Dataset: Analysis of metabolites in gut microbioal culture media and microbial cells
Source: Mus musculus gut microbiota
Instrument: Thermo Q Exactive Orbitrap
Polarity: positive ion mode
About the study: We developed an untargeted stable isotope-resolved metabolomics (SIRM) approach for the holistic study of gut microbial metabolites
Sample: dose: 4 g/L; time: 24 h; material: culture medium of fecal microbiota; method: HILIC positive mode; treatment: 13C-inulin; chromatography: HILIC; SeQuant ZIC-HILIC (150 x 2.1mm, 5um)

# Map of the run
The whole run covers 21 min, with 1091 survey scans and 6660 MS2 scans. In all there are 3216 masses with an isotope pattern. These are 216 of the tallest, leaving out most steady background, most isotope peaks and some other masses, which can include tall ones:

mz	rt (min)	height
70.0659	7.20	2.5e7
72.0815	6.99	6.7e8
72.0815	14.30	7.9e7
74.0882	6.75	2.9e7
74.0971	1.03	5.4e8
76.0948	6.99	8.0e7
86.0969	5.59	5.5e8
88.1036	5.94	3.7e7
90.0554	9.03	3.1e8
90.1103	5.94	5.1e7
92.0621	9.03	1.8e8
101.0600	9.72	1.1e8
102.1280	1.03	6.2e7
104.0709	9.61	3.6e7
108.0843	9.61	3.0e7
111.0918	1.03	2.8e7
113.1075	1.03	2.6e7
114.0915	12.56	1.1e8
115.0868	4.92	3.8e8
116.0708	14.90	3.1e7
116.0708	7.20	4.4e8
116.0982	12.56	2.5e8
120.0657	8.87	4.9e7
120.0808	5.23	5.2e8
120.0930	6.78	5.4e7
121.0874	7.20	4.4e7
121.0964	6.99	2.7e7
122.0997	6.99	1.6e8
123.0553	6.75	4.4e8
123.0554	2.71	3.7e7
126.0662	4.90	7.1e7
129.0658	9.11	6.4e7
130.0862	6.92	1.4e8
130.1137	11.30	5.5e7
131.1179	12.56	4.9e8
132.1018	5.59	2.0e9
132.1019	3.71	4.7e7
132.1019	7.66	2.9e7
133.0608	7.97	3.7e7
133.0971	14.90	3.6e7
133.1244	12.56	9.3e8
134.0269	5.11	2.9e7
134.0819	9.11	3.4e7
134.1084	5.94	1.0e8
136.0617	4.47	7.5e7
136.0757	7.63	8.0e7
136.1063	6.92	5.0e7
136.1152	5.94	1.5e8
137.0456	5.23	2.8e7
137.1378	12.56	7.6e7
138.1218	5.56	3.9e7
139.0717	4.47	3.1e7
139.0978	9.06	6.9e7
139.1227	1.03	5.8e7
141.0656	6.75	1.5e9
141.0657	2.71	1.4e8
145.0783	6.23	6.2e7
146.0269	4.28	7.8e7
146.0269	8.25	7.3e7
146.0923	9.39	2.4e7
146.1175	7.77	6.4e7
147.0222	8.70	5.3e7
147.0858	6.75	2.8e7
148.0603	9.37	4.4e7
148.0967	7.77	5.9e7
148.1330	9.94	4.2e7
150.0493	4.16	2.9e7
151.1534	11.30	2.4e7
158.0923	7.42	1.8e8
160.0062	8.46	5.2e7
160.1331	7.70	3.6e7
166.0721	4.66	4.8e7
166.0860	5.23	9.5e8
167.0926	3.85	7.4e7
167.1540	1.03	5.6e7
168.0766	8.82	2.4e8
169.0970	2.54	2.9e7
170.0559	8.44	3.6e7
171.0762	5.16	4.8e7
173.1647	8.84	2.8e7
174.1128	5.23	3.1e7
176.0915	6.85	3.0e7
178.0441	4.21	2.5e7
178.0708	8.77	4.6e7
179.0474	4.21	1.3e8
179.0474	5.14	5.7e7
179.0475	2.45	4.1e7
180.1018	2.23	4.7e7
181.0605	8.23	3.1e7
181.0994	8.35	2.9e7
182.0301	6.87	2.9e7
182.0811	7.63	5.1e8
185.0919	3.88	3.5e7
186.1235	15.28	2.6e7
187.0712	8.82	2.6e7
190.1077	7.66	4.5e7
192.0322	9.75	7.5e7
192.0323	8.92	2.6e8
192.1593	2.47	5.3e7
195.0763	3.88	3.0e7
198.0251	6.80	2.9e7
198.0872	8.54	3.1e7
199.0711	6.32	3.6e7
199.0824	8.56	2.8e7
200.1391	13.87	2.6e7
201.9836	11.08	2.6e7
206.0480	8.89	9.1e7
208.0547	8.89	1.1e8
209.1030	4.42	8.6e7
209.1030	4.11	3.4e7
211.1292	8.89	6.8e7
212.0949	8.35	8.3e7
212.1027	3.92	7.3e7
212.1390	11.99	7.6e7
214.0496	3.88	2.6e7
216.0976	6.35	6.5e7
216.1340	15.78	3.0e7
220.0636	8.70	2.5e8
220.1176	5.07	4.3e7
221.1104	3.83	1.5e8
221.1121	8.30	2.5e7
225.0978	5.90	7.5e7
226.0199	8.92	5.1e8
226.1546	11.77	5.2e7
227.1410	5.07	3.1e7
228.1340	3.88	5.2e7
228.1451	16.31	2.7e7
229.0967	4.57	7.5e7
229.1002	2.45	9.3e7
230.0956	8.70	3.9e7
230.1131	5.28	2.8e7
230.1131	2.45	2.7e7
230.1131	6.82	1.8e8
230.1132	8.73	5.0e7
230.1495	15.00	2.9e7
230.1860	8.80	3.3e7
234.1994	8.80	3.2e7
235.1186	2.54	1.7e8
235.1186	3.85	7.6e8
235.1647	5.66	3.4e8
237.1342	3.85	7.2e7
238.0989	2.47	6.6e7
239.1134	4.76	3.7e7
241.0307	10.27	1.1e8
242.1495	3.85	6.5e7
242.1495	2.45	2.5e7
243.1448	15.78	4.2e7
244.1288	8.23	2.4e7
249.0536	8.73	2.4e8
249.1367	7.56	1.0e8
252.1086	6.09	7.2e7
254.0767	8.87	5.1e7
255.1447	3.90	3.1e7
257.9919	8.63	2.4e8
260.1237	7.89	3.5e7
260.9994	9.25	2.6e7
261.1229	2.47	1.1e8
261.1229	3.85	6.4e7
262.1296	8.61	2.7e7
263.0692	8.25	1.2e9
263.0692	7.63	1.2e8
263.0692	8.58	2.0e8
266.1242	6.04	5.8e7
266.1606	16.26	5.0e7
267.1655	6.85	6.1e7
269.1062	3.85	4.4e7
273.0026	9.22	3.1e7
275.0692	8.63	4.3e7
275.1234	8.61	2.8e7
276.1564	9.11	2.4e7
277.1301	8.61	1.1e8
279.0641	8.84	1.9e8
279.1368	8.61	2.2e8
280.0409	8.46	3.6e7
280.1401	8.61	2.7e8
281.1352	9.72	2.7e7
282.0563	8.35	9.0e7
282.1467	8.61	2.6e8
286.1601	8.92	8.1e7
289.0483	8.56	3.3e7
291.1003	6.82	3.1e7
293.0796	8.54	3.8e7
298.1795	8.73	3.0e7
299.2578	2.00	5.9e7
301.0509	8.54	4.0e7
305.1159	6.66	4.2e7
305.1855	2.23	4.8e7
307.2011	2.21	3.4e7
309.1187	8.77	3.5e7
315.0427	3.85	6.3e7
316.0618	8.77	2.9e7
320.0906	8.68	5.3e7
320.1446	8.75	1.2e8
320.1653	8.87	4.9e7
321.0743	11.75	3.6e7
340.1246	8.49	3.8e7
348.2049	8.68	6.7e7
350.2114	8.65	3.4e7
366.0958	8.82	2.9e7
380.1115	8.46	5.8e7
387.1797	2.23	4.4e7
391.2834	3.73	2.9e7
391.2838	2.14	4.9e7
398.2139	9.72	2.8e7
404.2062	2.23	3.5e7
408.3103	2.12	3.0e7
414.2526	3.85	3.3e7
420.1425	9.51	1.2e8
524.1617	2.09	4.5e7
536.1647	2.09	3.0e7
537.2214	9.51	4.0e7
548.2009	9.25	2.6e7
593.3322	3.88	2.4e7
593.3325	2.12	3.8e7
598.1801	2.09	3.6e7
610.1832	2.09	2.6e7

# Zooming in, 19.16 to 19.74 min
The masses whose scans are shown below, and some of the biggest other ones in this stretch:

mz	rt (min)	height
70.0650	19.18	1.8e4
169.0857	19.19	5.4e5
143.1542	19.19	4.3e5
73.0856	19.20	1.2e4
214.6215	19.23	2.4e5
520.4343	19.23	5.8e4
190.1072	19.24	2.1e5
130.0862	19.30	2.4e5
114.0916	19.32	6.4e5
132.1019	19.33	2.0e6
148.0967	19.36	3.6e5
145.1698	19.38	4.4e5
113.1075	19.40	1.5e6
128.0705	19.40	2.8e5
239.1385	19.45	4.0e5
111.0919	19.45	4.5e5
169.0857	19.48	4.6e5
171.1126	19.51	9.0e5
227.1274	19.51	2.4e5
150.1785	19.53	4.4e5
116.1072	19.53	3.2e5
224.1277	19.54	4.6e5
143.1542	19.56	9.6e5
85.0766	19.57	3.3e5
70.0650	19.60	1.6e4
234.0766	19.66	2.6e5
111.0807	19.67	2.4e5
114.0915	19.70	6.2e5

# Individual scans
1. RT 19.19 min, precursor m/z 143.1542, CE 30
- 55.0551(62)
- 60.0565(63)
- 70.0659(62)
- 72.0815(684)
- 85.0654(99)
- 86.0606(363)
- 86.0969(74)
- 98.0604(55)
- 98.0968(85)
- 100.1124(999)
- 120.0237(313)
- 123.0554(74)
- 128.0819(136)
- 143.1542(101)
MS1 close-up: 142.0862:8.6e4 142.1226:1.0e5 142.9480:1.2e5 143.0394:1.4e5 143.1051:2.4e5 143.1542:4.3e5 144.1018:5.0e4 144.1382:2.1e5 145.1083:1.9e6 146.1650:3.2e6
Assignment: Ion formula C8H19N2+; adduct and structure open.
Annotated peaks: 143.1542 C8H19N2+ precursor; 100.1124 C6H14N+ (C2H5N lost); 98.0968 C6H12N+ (C2H7N lost); 86.0969 C5H12N+ (C3H7N lost); 72.0815 C4H10N+ (C4H9N lost); 70.0659 C4H8N+ (C4H11N lost); 55.0551 C4H7+ (C4H12N2 lost)

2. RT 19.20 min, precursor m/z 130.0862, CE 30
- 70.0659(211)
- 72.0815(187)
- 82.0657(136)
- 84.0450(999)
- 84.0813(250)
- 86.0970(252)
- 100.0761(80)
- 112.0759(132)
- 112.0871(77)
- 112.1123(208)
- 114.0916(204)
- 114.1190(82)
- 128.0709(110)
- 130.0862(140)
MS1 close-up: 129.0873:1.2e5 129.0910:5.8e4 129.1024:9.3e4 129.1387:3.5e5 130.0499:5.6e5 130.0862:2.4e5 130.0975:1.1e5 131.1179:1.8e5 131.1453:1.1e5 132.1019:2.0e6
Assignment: Likely formula C6H11NO2 ([M+H]+, ion C6H12NO2+).
Annotated peaks: 130.0862 C6H12NO2+ precursor; 112.0759 C6H10NO+ (H2O lost); 100.0761 C5H10NO+ (CH2O lost); 86.0970 C5H12N+ (CO2 lost); 84.0813 C5H10N+ (CH2O2 lost); 84.0450 C4H6NO+ (C2H6O lost); 82.0657 C5H8N+ (CH4O2 lost); 72.0815 C4H10N+ (C2H2O2 lost); 70.0659 C4H8N+ (C2H4O2 lost)

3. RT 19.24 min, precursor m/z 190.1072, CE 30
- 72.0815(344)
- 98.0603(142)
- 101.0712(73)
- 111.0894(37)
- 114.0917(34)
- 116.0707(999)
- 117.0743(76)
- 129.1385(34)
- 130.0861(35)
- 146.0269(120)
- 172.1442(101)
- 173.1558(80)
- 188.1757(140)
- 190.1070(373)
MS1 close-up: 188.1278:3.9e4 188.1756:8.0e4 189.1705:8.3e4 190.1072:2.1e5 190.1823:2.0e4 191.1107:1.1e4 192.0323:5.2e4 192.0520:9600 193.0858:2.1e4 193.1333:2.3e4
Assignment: Ion formula C8H16NO4+; adduct and structure open. Class: Carboxylic acids and derivatives.
Annotated peaks: 190.1070 C8H16NO4+ precursor; 116.0707 C5H10NO2+ (C3H6O2 lost); 98.0603 C5H8NO+ (C3H8O3 lost); 72.0815 C4H10N+ (C4H6O4 lost)

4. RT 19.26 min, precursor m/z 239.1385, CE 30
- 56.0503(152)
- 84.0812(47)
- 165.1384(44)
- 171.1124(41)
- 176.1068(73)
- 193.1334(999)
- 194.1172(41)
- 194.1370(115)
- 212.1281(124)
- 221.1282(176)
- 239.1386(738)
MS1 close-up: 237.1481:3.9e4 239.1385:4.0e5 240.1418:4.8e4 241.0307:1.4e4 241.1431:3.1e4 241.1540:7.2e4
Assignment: Ion formula C12H19N2O3+; adduct and structure open.
Annotated peaks: 239.1386 C12H19N2O3+ precursor; 221.1282 C12H17N2O2+ (H2O lost); 212.1281 C11H18NO3+ (HCN lost); 194.1172 C11H16NO2+ (CH3NO lost); 193.1334 C11H17N2O+ (CH2O2 lost); 176.1068 C11H14NO+ (CH5NO2 lost); 171.1124 C8H15N2O2+ (C4H4O lost); 165.1384 C10H17N2+ (C2H2O3 lost); 84.0812 C5H10N+ (C7H9NO3 lost); 56.0503 C3H6N+ (C9H13NO3 lost)

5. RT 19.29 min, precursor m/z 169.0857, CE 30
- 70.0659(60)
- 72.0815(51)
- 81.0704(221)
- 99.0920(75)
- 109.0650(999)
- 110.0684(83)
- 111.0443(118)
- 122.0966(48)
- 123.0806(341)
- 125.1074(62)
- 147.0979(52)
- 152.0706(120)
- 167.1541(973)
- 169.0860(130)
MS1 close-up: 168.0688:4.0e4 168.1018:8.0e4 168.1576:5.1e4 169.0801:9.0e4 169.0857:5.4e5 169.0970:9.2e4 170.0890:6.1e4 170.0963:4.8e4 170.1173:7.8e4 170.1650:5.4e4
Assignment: Likely formula C9H12O3 ([M+H]+, ion C9H13O3+).
Annotated peaks: 169.0860 C9H13O3+ precursor; 123.0806 C8H11O+ (CH2O2 lost); 111.0443 C6H7O2+ (C3H6O lost); 109.0650 C7H9O+ (C2H4O2 lost); 81.0704 C6H9+ (C3H4O3 lost)

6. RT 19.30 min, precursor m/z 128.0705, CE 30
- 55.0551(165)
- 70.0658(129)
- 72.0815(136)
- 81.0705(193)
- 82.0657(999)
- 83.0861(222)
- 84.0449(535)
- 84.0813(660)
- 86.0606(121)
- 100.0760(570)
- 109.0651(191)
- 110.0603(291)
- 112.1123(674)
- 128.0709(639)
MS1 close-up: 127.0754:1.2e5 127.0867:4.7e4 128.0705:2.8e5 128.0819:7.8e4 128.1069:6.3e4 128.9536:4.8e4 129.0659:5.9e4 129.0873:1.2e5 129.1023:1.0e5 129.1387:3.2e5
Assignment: Ion formula C6H10NO2+; adduct and structure open.
Annotated peaks: 128.0709 C6H10NO2+ precursor; 110.0603 C6H8NO+ (H2O lost); 100.0760 C5H10NO+ (CO lost); 86.0606 C4H8NO+ (C2H2O lost); 84.0813 C5H10N+ (CO2 lost); 84.0449 C4H6NO+ (C2H4O lost); 82.0657 C5H8N+ (CH2O2 lost); 72.0815 C4H10N+ (C2O2 lost); 70.0658 C4H8N+ (C2H2O2 lost); 55.0551 C4H7+ (C2H3NO2 lost)

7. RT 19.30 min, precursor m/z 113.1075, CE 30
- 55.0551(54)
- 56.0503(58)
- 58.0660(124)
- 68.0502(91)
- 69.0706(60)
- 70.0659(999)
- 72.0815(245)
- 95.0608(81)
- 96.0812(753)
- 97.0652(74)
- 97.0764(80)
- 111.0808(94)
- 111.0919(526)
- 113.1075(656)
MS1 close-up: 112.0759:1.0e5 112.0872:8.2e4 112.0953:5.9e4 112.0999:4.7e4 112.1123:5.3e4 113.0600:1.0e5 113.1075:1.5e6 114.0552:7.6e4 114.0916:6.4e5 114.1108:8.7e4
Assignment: Likely formula C6H12N2 ([M+H]+, ion C6H13N2+).
Annotated peaks: 113.1075 C6H13N2+ precursor; 97.0764 C5H9N2+ (CH4 lost); 96.0812 C6H10N+ (NH3 lost); 72.0815 C4H10N+ (C2H3N lost); 70.0659 C4H8N+ (C2H5N lost); 69.0706 C5H9+ (CH4N2 lost); 68.0502 C4H6N+ (C2H7N lost); 58.0660 C3H8N+ (C3H5N lost); 56.0503 C3H6N+ (C3H7N lost); 55.0551 C4H7+ (C2H6N2 lost)

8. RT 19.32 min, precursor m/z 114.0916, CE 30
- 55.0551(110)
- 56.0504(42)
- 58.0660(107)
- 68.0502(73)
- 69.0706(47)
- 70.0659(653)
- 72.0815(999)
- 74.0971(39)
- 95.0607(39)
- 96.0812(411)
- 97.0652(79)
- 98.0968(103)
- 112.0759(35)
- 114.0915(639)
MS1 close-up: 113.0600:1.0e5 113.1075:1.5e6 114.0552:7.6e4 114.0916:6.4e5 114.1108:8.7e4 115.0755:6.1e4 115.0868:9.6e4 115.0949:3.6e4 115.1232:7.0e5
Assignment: Ion formula C6H12NO+; adduct and structure open.
Annotated peaks: 114.0915 C6H12NO+ precursor; 97.0652 C6H9O+ (NH3 lost); 96.0812 C6H10N+ (H2O lost); 72.0815 C4H10N+ (C2H2O lost); 70.0659 C4H8N+ (C2H4O lost); 69.0706 C5H9+ (CH3NO lost); 68.0502 C4H6N+ (C2H6O lost); 58.0660 C3H8N+ (C3H4O lost); 56.0504 C3H6N+ (C3H6O lost); 55.0551 C4H7+ (C2H5NO lost)

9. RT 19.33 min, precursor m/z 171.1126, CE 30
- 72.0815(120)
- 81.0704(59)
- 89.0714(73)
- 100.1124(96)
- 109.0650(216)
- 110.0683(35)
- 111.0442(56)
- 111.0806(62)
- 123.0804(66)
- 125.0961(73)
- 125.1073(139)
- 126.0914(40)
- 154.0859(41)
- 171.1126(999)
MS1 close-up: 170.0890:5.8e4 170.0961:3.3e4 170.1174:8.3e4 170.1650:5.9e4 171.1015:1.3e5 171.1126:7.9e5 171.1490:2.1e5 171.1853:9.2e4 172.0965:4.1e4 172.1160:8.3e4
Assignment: Ion formula C8H15N2O2+; adduct and structure open.
Annotated peaks: 171.1126 C8H15N2O2+ precursor; 154.0859 C8H12NO2+ (NH3 lost); 126.0914 C7H12NO+ (CH3NO lost); 125.1073 C7H13N2+ (CH2O2 lost); 111.0806 C7H11O+ (CH4N2O lost); 111.0442 C6H7O2+ (C2H8N2 lost); 109.0650 C7H9O+ (CH6N2O lost); 100.1124 C6H14N+ (C2HNO2 lost); 89.0714 C3H9N2O+ (C5H6O lost); 81.0704 C6H9+ (C2H6N2O2 lost); 72.0815 C4H10N+ (C4H5NO2 lost)

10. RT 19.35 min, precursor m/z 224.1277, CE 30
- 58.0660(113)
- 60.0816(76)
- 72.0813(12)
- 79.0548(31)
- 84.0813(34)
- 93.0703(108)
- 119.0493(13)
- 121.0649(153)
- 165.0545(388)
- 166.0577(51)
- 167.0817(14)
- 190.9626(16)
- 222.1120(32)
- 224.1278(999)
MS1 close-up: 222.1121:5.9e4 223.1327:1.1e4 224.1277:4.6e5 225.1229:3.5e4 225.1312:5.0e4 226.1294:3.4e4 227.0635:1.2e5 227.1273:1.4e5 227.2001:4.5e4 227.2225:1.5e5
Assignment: Ion formula C12H18NO3+; adduct and structure open.
Annotated peaks: 224.1278 C12H18NO3+ precursor; 165.0545 C9H9O3+ (C3H9N lost); 121.0649 C8H9O+ (C4H9NO2 lost); 93.0703 C7H9+ (C5H9NO3 lost); 84.0813 C5H10N+ (C7H8O3 lost); 79.0548 C6H7+ (C6H11NO3 lost); 60.0816 C3H10N+ (C9H8O3 lost); 58.0660 C3H8N+ (C9H10O3 lost)

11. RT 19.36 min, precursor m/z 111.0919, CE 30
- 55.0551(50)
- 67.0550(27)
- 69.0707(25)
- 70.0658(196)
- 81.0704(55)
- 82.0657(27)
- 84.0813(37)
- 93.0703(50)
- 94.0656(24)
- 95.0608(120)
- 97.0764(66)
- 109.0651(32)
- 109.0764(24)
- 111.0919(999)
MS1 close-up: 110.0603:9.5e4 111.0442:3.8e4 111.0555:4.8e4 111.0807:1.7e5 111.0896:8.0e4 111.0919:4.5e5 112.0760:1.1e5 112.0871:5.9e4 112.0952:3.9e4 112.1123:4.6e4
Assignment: Ion formula C6H11N2+; adduct and structure open.
Annotated peaks: 111.0919 C6H11N2+ precursor; 97.0764 C5H9N2+ (CH2 lost); 95.0608 C5H7N2+ (CH4 lost); 94.0656 C6H8N+ (NH3 lost); 84.0813 C5H10N+ (HCN lost); 82.0657 C5H8N+ (CH3N lost); 70.0658 C4H8N+ (C2H3N lost); 69.0707 C5H9+ (CH2N2 lost); 67.0550 C5H7+ (CH4N2 lost); 55.0551 C4H7+ (C2H4N2 lost)

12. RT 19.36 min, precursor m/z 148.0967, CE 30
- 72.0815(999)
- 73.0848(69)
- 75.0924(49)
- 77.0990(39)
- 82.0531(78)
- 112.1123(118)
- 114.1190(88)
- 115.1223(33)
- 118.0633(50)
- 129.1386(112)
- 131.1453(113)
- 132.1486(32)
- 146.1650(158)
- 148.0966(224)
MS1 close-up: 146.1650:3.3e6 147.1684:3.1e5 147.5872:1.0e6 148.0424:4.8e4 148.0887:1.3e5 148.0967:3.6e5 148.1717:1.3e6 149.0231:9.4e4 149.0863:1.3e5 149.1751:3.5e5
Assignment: Ion formula C6H14NO3+; adduct and structure open. Class: Carboxylic acids and derivatives.
Annotated peaks: 148.0966 C6H14NO3+ precursor; 72.0815 C4H10N+ (C2H4O3 lost)

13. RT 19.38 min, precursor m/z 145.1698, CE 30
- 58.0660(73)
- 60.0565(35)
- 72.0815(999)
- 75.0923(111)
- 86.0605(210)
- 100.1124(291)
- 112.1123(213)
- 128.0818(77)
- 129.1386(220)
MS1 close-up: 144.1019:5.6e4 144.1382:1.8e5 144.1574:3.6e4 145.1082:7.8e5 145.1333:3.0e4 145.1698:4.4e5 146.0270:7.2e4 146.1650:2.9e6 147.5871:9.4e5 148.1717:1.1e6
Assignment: Ion formula C8H21N2+; adduct and structure open. Class: Organonitrogen compounds.
Annotated peaks: 129.1386 C7H17N2+ (CH4 lost); 100.1124 C6H14N+ (C2H7N lost); 75.0923 C3H11N2+ (C5H10 lost); 72.0815 C4H10N+ (C4H11N lost); 58.0660 C3H8N+ (C5H13N lost)

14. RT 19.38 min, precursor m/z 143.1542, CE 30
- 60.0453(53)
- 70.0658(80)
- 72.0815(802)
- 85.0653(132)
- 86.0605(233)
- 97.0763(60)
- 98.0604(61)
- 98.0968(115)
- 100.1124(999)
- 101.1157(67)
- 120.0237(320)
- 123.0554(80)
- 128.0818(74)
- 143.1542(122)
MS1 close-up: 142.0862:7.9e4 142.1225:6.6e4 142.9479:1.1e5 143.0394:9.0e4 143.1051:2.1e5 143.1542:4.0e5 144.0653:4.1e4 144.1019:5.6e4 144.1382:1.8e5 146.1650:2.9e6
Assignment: Ion formula C8H19N2+; adduct and structure open.
Annotated peaks: 143.1542 C8H19N2+ precursor; 100.1124 C6H14N+ (C2H5N lost); 98.0968 C6H12N+ (C2H7N lost); 72.0815 C4H10N+ (C4H9N lost); 70.0658 C4H8N+ (C4H11N lost)

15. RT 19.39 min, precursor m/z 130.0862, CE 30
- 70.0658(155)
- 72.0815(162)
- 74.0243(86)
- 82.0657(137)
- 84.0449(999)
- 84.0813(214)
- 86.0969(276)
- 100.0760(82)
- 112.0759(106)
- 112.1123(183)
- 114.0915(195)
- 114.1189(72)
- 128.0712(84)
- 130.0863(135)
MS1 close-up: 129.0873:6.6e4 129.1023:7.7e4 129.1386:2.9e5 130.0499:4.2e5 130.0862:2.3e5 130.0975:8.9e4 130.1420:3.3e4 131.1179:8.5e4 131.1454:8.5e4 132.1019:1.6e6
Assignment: Likely formula C6H11NO2 ([M+H]+, ion C6H12NO2+).
Structure candidates for C6H11NO2 [M+H]+, most likely first: Pipecolic acid, O=C(O)C1CCCCN1 (0.13); 2-imino-3-methylpentanoic acid, CCC(C)C(=N)C(=O)O (0.05); 2-amino-4-methylpent-4-enoic acid, C=C(C)CC(N)C(=O)O (0.05); not listed (0.77)
Annotated peaks: 130.0863 C6H12NO2+ precursor; 112.0759 C6H10NO+ (H2O lost); 100.0760 C5H10NO+ (CH2O lost); 86.0969 C5H12N+ (CO2 lost); 84.0813 C5H10N+ (CH2O2 lost); 84.0449 C4H6NO+ (C2H6O lost); 82.0657 C5H8N+ (CH4O2 lost); 74.0243 C2H4NO2+ (C4H8 lost); 72.0815 C4H10N+ (C2H2O2 lost); 70.0658 C4H8N+ (C2H4O2 lost)

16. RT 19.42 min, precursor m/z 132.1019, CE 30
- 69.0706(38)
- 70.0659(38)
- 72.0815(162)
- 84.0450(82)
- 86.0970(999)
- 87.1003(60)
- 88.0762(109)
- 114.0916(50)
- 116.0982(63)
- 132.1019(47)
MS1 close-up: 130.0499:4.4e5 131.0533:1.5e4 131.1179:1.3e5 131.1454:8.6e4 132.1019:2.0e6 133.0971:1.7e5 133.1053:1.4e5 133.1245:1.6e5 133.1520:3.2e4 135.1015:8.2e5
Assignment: Likely formula C6H13NO2 ([M+H]+, ion C6H14NO2+). Class: Carboxylic acids and derivatives.
Structure candidates for C6H13NO2 [M+H]+, most likely first: Leucine, CC(C)CC(N)C(=O)O (0.34); Isoleucine, CCC(C)C(N)C(=O)O (0.05); not listed (0.61)
Annotated peaks: 132.1019 C6H14NO2+ precursor; 114.0916 C6H12NO+ (H2O lost); 88.0762 C4H10NO+ (C2H4O lost); 86.0970 C5H12N+ (CH2O2 lost); 84.0450 C4H6NO+; 72.0815 C4H10N+ (C2H4O2 lost)

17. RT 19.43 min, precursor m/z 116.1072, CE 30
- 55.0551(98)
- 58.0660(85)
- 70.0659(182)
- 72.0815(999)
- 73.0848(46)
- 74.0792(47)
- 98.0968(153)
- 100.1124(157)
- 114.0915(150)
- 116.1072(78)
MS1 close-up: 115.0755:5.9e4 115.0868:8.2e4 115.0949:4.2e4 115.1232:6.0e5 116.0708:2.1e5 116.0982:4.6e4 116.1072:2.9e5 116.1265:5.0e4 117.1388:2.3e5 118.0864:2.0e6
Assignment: Ion formula C6H14NO+; adduct and structure open.
Annotated peaks: 116.1072 C6H14NO+ precursor; 98.0968 C6H12N+ (H2O lost); 72.0815 C4H10N+ (C2H4O lost); 70.0659 C4H8N+ (C2H6O lost); 58.0660 C3H8N+ (C3H6O lost); 55.0551 C4H7+ (C2H7NO lost)

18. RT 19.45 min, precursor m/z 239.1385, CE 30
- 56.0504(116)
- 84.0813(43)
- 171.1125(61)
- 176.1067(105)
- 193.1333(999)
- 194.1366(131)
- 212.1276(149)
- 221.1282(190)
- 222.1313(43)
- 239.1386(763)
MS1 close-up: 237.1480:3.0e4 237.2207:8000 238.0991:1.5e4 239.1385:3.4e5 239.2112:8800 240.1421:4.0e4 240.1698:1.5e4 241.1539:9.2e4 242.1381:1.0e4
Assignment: Ion formula C12H19N2O3+; adduct and structure open.
Annotated peaks: 239.1386 C12H19N2O3+ precursor; 221.1282 C12H17N2O2+ (H2O lost); 212.1276 C11H18NO3+ (HCN lost); 193.1333 C11H17N2O+ (CH2O2 lost); 176.1067 C11H14NO+ (CH5NO2 lost); 171.1125 C8H15N2O2+ (C4H4O lost); 84.0813 C5H10N+ (C7H9NO3 lost); 56.0504 C3H6N+ (C9H13NO3 lost)

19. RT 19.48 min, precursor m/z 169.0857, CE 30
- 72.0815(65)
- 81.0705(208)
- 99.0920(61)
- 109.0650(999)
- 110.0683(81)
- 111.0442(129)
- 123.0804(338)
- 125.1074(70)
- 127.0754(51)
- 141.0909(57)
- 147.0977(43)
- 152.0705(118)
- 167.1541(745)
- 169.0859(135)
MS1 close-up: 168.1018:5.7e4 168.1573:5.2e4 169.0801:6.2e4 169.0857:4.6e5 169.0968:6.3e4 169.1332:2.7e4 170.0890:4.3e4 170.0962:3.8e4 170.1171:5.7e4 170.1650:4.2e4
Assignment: Likely formula C9H12O3 ([M+H]+, ion C9H13O3+).
Annotated peaks: 169.0859 C9H13O3+ precursor; 141.0909 C8H13O2+ (CO lost); 127.0754 C7H11O2+ (C2H2O lost); 123.0804 C8H11O+ (CH2O2 lost); 111.0442 C6H7O2+ (C3H6O lost); 109.0650 C7H9O+ (C2H4O2 lost); 81.0705 C6H9+ (C3H4O3 lost)

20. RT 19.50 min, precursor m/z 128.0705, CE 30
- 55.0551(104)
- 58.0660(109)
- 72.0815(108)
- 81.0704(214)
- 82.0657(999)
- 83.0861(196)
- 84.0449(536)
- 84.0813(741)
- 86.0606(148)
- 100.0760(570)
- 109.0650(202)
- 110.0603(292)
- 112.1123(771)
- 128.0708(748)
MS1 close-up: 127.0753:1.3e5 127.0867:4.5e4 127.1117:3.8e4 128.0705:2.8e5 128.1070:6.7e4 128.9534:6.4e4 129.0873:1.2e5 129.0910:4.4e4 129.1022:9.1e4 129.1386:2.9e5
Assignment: Ion formula C6H10NO2+; adduct and structure open.
Annotated peaks: 128.0708 C6H10NO2+ precursor; 110.0603 C6H8NO+ (H2O lost); 100.0760 C5H10NO+ (CO lost); 86.0606 C4H8NO+ (C2H2O lost); 84.0813 C5H10N+ (CO2 lost); 84.0449 C4H6NO+ (C2H4O lost); 82.0657 C5H8N+ (CH2O2 lost); 72.0815 C4H10N+ (C2O2 lost); 58.0660 C3H8N+ (C3H2O2 lost); 55.0551 C4H7+ (C2H3NO2 lost)

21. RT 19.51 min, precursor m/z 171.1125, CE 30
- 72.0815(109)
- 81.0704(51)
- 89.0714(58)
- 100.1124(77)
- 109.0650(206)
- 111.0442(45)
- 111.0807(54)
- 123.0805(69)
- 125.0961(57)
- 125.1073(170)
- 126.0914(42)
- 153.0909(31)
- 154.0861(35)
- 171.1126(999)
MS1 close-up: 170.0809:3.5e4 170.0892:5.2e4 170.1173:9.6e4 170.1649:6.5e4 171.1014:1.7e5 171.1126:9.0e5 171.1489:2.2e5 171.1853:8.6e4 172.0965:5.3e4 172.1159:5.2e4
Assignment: Ion formula C8H15N2O2+; adduct and structure open.
Annotated peaks: 171.1126 C8H15N2O2+ precursor; 154.0861 C8H12NO2+ (NH3 lost); 126.0914 C7H12NO+ (CH3NO lost); 125.1073 C7H13N2+ (CH2O2 lost); 111.0807 C7H11O+ (CH4N2O lost); 111.0442 C6H7O2+ (C2H8N2 lost); 109.0650 C7H9O+ (CH6N2O lost); 100.1124 C6H14N+ (C2HNO2 lost); 89.0714 C3H9N2O+ (C5H6O lost); 81.0704 C6H9+ (C2H6N2O2 lost); 72.0815 C4H10N+ (C4H5NO2 lost)

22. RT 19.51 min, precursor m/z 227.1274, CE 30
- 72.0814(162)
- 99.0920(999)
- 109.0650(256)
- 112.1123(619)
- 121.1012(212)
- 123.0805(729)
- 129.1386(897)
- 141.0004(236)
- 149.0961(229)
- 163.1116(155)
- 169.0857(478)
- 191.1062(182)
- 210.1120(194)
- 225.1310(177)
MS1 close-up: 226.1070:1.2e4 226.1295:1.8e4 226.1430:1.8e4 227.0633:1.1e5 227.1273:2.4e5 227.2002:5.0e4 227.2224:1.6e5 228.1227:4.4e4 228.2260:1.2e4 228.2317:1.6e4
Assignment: By mass alone: 149.0961 C10H13O+, 123.0805 C8H11O+, 121.1012 C9H13+, 109.0650 C7H9O+, 99.0920 C5H11N2+, 72.0814 C4H10N+. The spectrum may be mixed.

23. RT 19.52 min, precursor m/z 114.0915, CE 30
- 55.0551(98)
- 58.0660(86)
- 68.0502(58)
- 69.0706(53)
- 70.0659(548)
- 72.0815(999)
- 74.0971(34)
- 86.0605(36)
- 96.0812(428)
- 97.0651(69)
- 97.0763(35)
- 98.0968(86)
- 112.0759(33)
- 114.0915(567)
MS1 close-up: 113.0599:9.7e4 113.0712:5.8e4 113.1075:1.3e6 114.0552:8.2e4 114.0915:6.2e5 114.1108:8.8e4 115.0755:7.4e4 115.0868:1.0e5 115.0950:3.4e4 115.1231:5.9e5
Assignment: Ion formula C6H12NO+; adduct and structure open.
Annotated peaks: 114.0915 C6H12NO+ precursor; 97.0651 C6H9O+ (NH3 lost); 96.0812 C6H10N+ (H2O lost); 72.0815 C4H10N+ (C2H2O lost); 70.0659 C4H8N+ (C2H4O lost); 69.0706 C5H9+ (CH3NO lost); 68.0502 C4H6N+ (C2H6O lost); 58.0660 C3H8N+ (C3H4O lost); 55.0551 C4H7+ (C2H5NO lost)

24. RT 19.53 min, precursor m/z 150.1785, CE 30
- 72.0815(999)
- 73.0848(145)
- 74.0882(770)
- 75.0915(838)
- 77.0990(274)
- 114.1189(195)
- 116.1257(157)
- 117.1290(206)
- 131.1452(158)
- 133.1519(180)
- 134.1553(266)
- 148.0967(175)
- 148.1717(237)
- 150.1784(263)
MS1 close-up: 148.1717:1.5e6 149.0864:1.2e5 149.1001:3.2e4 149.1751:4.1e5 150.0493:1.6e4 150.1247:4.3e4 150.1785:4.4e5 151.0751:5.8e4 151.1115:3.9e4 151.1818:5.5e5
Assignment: Losses from the precursor: NH3 to 133.1519.

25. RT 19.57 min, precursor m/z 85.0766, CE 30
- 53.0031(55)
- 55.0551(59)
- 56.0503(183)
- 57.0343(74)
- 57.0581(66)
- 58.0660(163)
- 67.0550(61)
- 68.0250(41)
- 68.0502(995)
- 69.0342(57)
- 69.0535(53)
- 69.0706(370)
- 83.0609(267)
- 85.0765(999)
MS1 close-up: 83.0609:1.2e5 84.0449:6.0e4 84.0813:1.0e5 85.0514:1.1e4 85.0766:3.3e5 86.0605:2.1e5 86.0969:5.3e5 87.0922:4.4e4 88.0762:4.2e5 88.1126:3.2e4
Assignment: Best ion formula, uncertain: C4H9N2+.
Annotated peaks: 85.0765 C4H9N2+ precursor; 68.0502 C4H6N+ (NH3 lost); 58.0660 C3H8N+ (HCN lost); 56.0503 C3H6N+ (CH3N lost)

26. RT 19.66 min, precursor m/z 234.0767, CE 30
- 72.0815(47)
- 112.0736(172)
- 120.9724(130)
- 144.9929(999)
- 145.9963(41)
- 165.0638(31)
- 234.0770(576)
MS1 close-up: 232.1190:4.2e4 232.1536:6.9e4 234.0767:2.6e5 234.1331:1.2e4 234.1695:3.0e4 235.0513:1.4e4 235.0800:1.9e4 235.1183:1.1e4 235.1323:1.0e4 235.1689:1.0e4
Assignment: Likely formula C7H17NO4S ([M+Na]+, ion C7H17NNaO4S+). Class: Organic sulfonic acids and derivatives.
Structure candidates for C7H17NO4S [M+Na]+, most likely first: C[N+](C)(CCO)CCCS(=O)(=O)[O-] (0.49); not listed (0.51)
Annotated peaks: 234.0770 C7H17NNaO4S+ precursor; 144.9929 C3H6NaO3S+ (C4H11NO lost); 112.0736 C4H11NNaO+ (C3H6O3S lost); 72.0815 C4H10N+ (C3H7NaO4S lost)

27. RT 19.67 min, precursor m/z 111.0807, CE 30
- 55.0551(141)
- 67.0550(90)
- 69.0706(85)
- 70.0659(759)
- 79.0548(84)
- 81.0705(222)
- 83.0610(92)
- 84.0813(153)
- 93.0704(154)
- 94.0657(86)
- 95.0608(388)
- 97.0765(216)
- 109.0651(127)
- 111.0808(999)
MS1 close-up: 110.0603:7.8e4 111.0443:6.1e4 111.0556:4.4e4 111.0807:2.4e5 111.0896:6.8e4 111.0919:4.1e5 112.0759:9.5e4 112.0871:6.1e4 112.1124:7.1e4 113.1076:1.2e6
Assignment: By mass alone: 109.0651 C7H9O+, 97.0765 C5H9N2+, 95.0608 C5H7N2+, 93.0704 C7H9+, 83.0610 C4H7N2+, 81.0705 C6H9+, 79.0548 C6H7+. The spectrum may be mixed.

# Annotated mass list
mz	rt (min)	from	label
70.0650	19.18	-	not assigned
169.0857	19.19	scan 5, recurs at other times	probably C9H12O3 [M+H]+ (perhaps background, or a peak's tail)
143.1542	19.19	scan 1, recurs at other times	C8H19N2+ (perhaps background, or a peak's tail)
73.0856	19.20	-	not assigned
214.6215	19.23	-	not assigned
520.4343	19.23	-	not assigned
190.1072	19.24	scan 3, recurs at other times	C8H16NO4+ (perhaps background, or a peak's tail)
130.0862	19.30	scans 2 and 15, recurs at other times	probably C6H11NO2 [M+H]+ (perhaps background, or a peak's tail)
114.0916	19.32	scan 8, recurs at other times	C6H12NO+ (perhaps background, or a peak's tail)
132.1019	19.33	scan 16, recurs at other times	probably C6H13NO2 [M+H]+ (perhaps background, or a peak's tail)
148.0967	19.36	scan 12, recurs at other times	C6H14NO3+ (perhaps background, or a peak's tail)
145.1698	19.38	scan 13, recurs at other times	C8H21N2+ (perhaps background, or a peak's tail)
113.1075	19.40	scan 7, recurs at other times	probably C6H12N2 [M+H]+ (perhaps background, or a peak's tail)
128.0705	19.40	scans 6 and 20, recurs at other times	C6H10NO2+ (perhaps background, or a peak's tail)
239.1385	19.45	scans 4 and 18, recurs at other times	C12H19N2O3+ (perhaps background, or a peak's tail)
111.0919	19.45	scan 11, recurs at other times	C6H11N2+ (perhaps background, or a peak's tail)
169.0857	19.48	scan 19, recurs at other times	probably C9H12O3 [M+H]+ (perhaps background, or a peak's tail)
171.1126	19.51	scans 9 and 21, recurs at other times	C8H15N2O2+ (perhaps background, or a peak's tail)
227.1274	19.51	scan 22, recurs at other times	not assigned (perhaps background, or a peak's tail)
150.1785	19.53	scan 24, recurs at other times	not assigned (perhaps background, or a peak's tail)
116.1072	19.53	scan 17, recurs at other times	C6H14NO+ (perhaps background, or a peak's tail)
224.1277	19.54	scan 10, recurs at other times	C12H18NO3+ (perhaps background, or a peak's tail)
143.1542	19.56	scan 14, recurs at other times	C8H19N2+ (perhaps background, or a peak's tail)
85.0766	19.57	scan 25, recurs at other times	tentatively C4H9N2+ (perhaps background, or a peak's tail)
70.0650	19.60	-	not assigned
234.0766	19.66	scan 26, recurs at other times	probably C7H17NO4S [M+Na]+ (perhaps background, or a peak's tail)
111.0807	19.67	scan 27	not assigned
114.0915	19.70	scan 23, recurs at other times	C6H12NO+ (perhaps background, or a peak's tail)